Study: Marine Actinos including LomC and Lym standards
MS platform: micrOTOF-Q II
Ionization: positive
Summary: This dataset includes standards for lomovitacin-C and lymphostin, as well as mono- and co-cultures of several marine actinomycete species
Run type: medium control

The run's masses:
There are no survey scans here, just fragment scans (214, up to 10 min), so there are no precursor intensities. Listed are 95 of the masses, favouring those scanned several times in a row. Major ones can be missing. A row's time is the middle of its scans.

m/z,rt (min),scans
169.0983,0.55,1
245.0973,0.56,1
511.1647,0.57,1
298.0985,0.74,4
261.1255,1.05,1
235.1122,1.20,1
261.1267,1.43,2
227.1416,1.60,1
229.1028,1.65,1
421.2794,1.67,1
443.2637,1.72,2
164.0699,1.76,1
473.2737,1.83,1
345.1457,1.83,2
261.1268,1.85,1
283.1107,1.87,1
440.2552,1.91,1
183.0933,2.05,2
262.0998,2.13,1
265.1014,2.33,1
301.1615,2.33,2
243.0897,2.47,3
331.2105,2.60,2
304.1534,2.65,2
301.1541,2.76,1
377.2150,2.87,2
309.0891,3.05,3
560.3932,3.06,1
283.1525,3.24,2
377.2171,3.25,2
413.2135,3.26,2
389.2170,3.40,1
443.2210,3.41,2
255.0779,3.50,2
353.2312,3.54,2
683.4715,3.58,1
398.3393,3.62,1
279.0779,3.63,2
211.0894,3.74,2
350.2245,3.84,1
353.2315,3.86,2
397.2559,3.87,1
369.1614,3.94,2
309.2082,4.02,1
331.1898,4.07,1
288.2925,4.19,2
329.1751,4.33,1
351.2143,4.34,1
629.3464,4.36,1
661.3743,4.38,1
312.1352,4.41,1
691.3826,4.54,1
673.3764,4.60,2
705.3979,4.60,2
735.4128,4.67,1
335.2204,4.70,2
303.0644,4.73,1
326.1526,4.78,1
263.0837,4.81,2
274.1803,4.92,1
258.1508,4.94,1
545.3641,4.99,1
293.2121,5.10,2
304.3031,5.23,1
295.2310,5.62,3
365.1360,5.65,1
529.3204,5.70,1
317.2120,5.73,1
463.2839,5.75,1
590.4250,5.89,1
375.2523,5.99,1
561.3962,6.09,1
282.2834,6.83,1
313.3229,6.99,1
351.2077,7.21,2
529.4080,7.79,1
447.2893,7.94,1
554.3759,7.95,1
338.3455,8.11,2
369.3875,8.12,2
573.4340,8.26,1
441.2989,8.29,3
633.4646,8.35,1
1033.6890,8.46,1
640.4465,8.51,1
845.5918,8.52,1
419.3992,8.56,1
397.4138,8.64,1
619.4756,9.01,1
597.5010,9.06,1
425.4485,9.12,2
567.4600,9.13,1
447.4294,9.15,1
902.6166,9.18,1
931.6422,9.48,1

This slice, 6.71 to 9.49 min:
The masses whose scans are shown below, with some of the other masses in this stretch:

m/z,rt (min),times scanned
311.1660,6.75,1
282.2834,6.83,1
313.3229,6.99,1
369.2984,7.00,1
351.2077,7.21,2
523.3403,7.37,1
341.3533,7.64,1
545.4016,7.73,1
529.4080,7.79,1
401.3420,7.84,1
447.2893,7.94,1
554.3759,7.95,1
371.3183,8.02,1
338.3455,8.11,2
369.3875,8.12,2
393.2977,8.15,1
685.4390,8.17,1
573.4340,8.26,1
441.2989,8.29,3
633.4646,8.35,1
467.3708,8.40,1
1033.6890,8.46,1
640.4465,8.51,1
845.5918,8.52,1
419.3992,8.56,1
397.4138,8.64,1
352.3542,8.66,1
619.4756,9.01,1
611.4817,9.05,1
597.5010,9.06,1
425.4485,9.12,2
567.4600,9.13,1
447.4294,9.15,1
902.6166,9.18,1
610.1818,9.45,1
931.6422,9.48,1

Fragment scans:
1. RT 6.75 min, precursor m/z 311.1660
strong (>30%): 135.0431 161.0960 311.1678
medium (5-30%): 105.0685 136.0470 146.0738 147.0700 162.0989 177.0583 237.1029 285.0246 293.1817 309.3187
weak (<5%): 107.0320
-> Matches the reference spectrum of Avobenzone. Formula C20H22O3, ion [M+H]+, structure COc1ccc(C(=O)CC(=O)c2ccc(C(C)(C)C)cc2)cc1. Compound class: Phenylpropanoids and polyketides / Linear 1,3-diarylpropanoids.
Peaks: m/z 311.1678 C20H23O3+ precursor; m/z 161.0960 C11H13O+ (loss of C9H10O2); m/z 135.0431 C8H7O2+ methylenedioxybenzyl or methoxybenzoyl

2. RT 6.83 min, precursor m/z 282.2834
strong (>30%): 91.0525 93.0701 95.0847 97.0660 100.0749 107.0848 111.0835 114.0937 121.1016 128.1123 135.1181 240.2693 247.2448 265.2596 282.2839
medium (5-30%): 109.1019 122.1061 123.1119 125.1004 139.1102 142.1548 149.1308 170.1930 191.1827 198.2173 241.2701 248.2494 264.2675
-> Losses from the precursor: H2O + NH3 to 247.2448, C2H2O to 240.2693. Tentative formulas, best first: C18H36NO+, score 0.44.

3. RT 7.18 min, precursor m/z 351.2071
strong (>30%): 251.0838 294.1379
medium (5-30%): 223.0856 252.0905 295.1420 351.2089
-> Likely 1,4-Bis(butylamino)anthracene-9,10-dione, CCCCNc1ccc(NCCCC)c2c1C(=O)c1ccccc1C2=O (C22H26N2O2, [M+H]+). (p = 0.75). Likely class: Anthracenes.
Candidates for C22H26N2O2 [M+H]+, with the chance of each: 1,4-Bis(butylamino)anthracene-9,10-dione, CCCCNc1ccc(NCCCC)c2c1C(=O)c1ccccc1C2=O: 75%; 1,4-bis(2-methylpropylamino)anthracene-9,10-dione, CC(C)CNc1ccc(NCC(C)C)c2c1C(=O)c1ccccc1C2=O: 5%; other: 20%
Peaks: m/z 351.2089 C22H27N2O2+ precursor; m/z 251.0838 C15H11N2O2+ (loss of C7H16); m/z 223.0856 C14H11N2O+ (loss of C8H16O)

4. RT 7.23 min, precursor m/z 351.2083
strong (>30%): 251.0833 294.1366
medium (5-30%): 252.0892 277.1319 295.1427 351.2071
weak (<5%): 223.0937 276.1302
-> Level 3: C22H26N2O2 | [M+H]+ | 1,4-Bis(butylamino)anthracene-9,10-dione or isomer | CCCCNc1ccc(NCCCC)c2c1C(=O)c1ccccc1C2=O. (Benzenoids > Anthracenes).
Peaks: m/z 351.2071 C22H27N2O2+ precursor; m/z 277.1319 C18H17N2O+ (loss of C4H10O); m/z 251.0833 C15H11N2O2+ (loss of C7H16)

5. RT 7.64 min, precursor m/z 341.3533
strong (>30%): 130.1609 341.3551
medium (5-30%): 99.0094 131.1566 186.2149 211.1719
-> Small ions: 130.1609 C8H20N+, 99.0094 C4H3O3+. Tentative formulas, best first: C21H45N2O+, score 0.15.

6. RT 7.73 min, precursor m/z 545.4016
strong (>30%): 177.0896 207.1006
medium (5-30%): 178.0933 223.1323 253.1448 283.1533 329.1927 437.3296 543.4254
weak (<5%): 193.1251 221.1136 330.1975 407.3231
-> Tentative formulas, best first: C29H57N2O5S+, score 0.13.

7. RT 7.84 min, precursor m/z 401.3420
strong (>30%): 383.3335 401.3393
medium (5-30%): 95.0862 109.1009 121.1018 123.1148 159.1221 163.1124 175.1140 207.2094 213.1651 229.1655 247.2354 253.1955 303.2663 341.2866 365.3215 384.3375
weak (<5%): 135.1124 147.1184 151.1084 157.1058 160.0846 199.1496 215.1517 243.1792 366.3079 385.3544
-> Composition C27H45O2+; not identified further. (p = 0.99). Likely class: Steroids and steroid derivatives.
Candidates for C27H44O2 [M+H]+, with the chance of each: alfacalcidol, C=C1C(=CC=C2CCCC3(C)C2CCC3C(C)CCCC(C)C)CC(O)CC1O: 25%; 7-Oxocholesterol, CC(C)CCCC(C)C1CCC2C3C(=O)C=C4CC(O)CCC4(C)C3CCC12C: 7%; other: 68%
Peaks: m/z 401.3393 C27H45O2+ precursor; m/z 383.3335 C27H43O+ (loss of H2O); m/z 365.3215 C27H41+ (loss of 2 H2O); m/z 341.2866 C24H37O+ (loss of C3H8O); m/z 303.2663 C21H35O+ (loss of C6H10O); m/z 213.1651 C16H21+ (loss of C11H24O2); m/z 207.2094 C15H27+ (loss of C12H18O2); m/z 199.1496 C15H19+; m/z 175.1140 C12H15O+; m/z 163.1124 C11H15O+; m/z 147.1184 C11H15+; m/z 121.1018 C9H13+; m/z 109.1009 C8H13+; m/z 95.0862 C7H11+

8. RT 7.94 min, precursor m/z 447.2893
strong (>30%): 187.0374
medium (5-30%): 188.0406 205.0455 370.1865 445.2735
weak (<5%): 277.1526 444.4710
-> Tentative formulas, best first: C21H45NaO6P+, score 0.16.

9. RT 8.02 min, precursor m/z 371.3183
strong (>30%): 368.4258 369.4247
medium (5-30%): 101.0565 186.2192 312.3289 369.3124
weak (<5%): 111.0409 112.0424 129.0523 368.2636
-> Tentative composition C22H43O4+. Another ion of the same compound would help confirm this. Much of the strong signal is not assigned to this ion.

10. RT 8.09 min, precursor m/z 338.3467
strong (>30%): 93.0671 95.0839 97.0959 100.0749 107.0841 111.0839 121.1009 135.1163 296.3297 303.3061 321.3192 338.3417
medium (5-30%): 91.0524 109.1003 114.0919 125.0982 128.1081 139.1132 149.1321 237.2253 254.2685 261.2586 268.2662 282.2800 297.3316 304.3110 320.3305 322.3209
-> A weak lead: FA 22:1 amide, C22H43NO, [M+H]+. (p = 0.58).
Peaks: m/z 338.3417 C22H44NO+ precursor; m/z 321.3192 C22H41O+ (loss of NH3); m/z 320.3305 C22H42N+ (loss of H2O); m/z 303.3061 C22H39+ (loss of H2O + NH3); m/z 296.3297 C20H42N+ (loss of C2H2O); m/z 282.2800 C18H36NO+ (loss of C4H8); m/z 268.2662 C17H34NO+ (loss of C5H10); m/z 261.2586 C19H33+; m/z 149.1321 C11H17+; m/z 139.1132 C9H15O+ (loss of C13H29N); m/z 135.1163 C10H15+; m/z 128.1081 C7H14NO+; m/z 121.1009 C9H13+; m/z 114.0919 C6H12NO+; m/z 109.1003 C8H13+; m/z 107.0841 C8H11+; m/z 100.0749 C5H10NO+; m/z 95.0839 C7H11+; m/z 91.0524 C7H7+

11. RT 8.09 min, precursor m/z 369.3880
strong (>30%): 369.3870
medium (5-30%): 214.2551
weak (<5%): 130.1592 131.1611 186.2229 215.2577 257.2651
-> Tentatively 1-octyl-3-tetradecylurea, CCCCCCCCCCCCCCNC(=O)NCCCCCCCC or a related isomer (C23H48N2O, [M+H]+). (p = 0.51). Likely class: Organic carbonic acids and derivatives.
Peaks: m/z 369.3870 C23H49N2O+ precursor; m/z 214.2551 C14H32N+ (loss of C9H17NO); m/z 186.2229 C12H28N+ (loss of C11H21NO); m/z 130.1592 C8H20N+

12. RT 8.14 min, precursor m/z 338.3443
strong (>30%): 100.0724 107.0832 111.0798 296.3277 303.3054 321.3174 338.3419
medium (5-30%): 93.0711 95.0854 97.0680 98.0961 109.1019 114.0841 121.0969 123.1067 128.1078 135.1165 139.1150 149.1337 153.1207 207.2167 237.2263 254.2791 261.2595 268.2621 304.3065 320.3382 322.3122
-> C22H44NO+; most likely C22H43NO as [M+H]+. No structure assigned.

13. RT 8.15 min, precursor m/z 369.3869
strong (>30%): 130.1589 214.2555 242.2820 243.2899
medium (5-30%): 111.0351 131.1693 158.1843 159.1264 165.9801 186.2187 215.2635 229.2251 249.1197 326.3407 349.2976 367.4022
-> Tentatively 1-octyl-3-tetradecylurea, CCCCCCCCCCCCCCNC(=O)NCCCCCCCC or a related isomer (C23H48N2O, [M+H]+). (p = 0.50). Likely class: Organic carbonic acids and derivatives. This scan alone may not settle the call.
Peaks: m/z 326.3407 C21H44NO+ (loss of C2H5N); m/z 242.2820 C16H36N+ (loss of C7H13NO); m/z 229.2251 C13H29N2O+ (loss of C10H20); m/z 214.2555 C14H32N+ (loss of C9H17NO); m/z 130.1589 C8H20N+

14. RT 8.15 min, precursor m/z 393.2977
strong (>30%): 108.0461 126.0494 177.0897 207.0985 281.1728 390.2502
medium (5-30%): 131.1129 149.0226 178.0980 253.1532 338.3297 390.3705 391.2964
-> Tentative formulas, best first: C19H41N2O6+, score 0.09.

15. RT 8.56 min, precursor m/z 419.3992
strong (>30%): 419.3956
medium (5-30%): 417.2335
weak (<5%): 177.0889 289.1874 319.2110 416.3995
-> Composition C25H52N2NaO+; not identified further. Another ion of the same compound would help confirm this.

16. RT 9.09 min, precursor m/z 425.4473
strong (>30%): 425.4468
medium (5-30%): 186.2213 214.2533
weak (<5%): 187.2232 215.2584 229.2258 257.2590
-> [M+H]+ of C27H56N2O; probably 1-dodecyl-3-tetradecylurea, CCCCCCCCCCCCCCNC(=O)NCCCCCCCCCCCC or a near isomer. (p = 0.75). Likely class: Organic carbonic acids and derivatives.
Peaks: m/z 425.4468 C27H57N2O+ precursor; m/z 257.2590 C15H33N2O+ (loss of C12H24); m/z 229.2258 C13H29N2O+ (loss of C14H28); m/z 214.2533 C14H32N+; m/z 186.2213 C12H28N+

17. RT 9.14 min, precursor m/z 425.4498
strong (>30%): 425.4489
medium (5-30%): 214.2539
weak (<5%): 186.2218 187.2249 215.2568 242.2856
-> [M+H]+ of C27H56N2O; probably 1-dodecyl-3-tetradecylurea, CCCCCCCCCCCCCCNC(=O)NCCCCCCCCCCCC or a near isomer. (p = 0.75). Likely class: Organic carbonic acids and derivatives.
Peaks: m/z 425.4489 C27H57N2O+ precursor; m/z 242.2856 C16H36N+ (loss of C11H21NO); m/z 214.2539 C14H32N+; m/z 186.2218 C12H28N+

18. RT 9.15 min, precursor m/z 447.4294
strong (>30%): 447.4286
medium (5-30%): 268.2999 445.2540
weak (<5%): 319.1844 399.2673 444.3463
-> Comes out with scan 16, and together they fit one molecule, C27H56N2O, as [M+H]+ there and [M+Na]+ here. The ion is then C27H56N2NaO+.

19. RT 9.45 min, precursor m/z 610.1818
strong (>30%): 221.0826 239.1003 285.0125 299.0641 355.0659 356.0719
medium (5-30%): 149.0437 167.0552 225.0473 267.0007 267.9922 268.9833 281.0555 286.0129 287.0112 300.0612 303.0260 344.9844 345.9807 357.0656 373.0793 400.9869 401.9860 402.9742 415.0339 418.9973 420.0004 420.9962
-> Reads as siloxane background ion. (p = 0.95)

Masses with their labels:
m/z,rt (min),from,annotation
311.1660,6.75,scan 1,"putatively Avobenzone, C20H22O3 [M+H]+"
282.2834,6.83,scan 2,not assigned
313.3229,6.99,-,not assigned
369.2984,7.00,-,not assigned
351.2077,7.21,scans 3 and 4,"likely 1,4-Bis(butylamino)anthracene-9,10-dione, C22H26N2O2 [M+H]+, usually a lab contaminant"
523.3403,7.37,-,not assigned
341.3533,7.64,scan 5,not assigned
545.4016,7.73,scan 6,not assigned
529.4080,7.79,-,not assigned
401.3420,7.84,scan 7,C27H45O2+
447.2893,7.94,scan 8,not assigned
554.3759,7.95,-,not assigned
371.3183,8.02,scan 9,tentatively C22H43O4+ (the spectrum may be mixed)
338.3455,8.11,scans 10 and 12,"tentatively FA 22:1 amide, C22H43NO [M+H]+, usually a lab contaminant"
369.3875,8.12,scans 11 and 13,"tentatively 1-octyl-3-tetradecylurea or an isomer, C23H48N2O [M+H]+, usually a lab contaminant"
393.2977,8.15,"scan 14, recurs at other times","not assigned (perhaps background, or a peak's tail)"
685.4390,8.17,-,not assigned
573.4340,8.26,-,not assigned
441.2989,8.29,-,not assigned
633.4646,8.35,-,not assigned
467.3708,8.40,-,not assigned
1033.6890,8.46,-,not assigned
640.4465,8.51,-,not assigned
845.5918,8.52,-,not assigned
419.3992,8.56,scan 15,probably C25H52N2NaO+
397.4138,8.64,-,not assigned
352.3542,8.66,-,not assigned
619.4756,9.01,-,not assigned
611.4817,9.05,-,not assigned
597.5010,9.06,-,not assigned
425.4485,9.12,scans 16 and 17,"likely 1-dodecyl-3-tetradecylurea or an isomer, C27H56N2O [M+H]+, usually a lab contaminant"
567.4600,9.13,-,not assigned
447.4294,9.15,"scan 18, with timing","probably [M+Na]+ of the molecule that gives 425.4485 (likely 1-dodecyl-3-tetradecylurea or an isomer), usually a lab contaminant"
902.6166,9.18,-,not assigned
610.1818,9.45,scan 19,probably a siloxane background ion
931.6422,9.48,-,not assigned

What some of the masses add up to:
- At 9.12 min, 2 masses probably come from one molecule, likely 1-dodecyl-3-tetradecylurea or an isomer (C27H56N2O), usually a lab contaminant: 425.4485 [M+H]+ and 447.4294 [M+Na]+.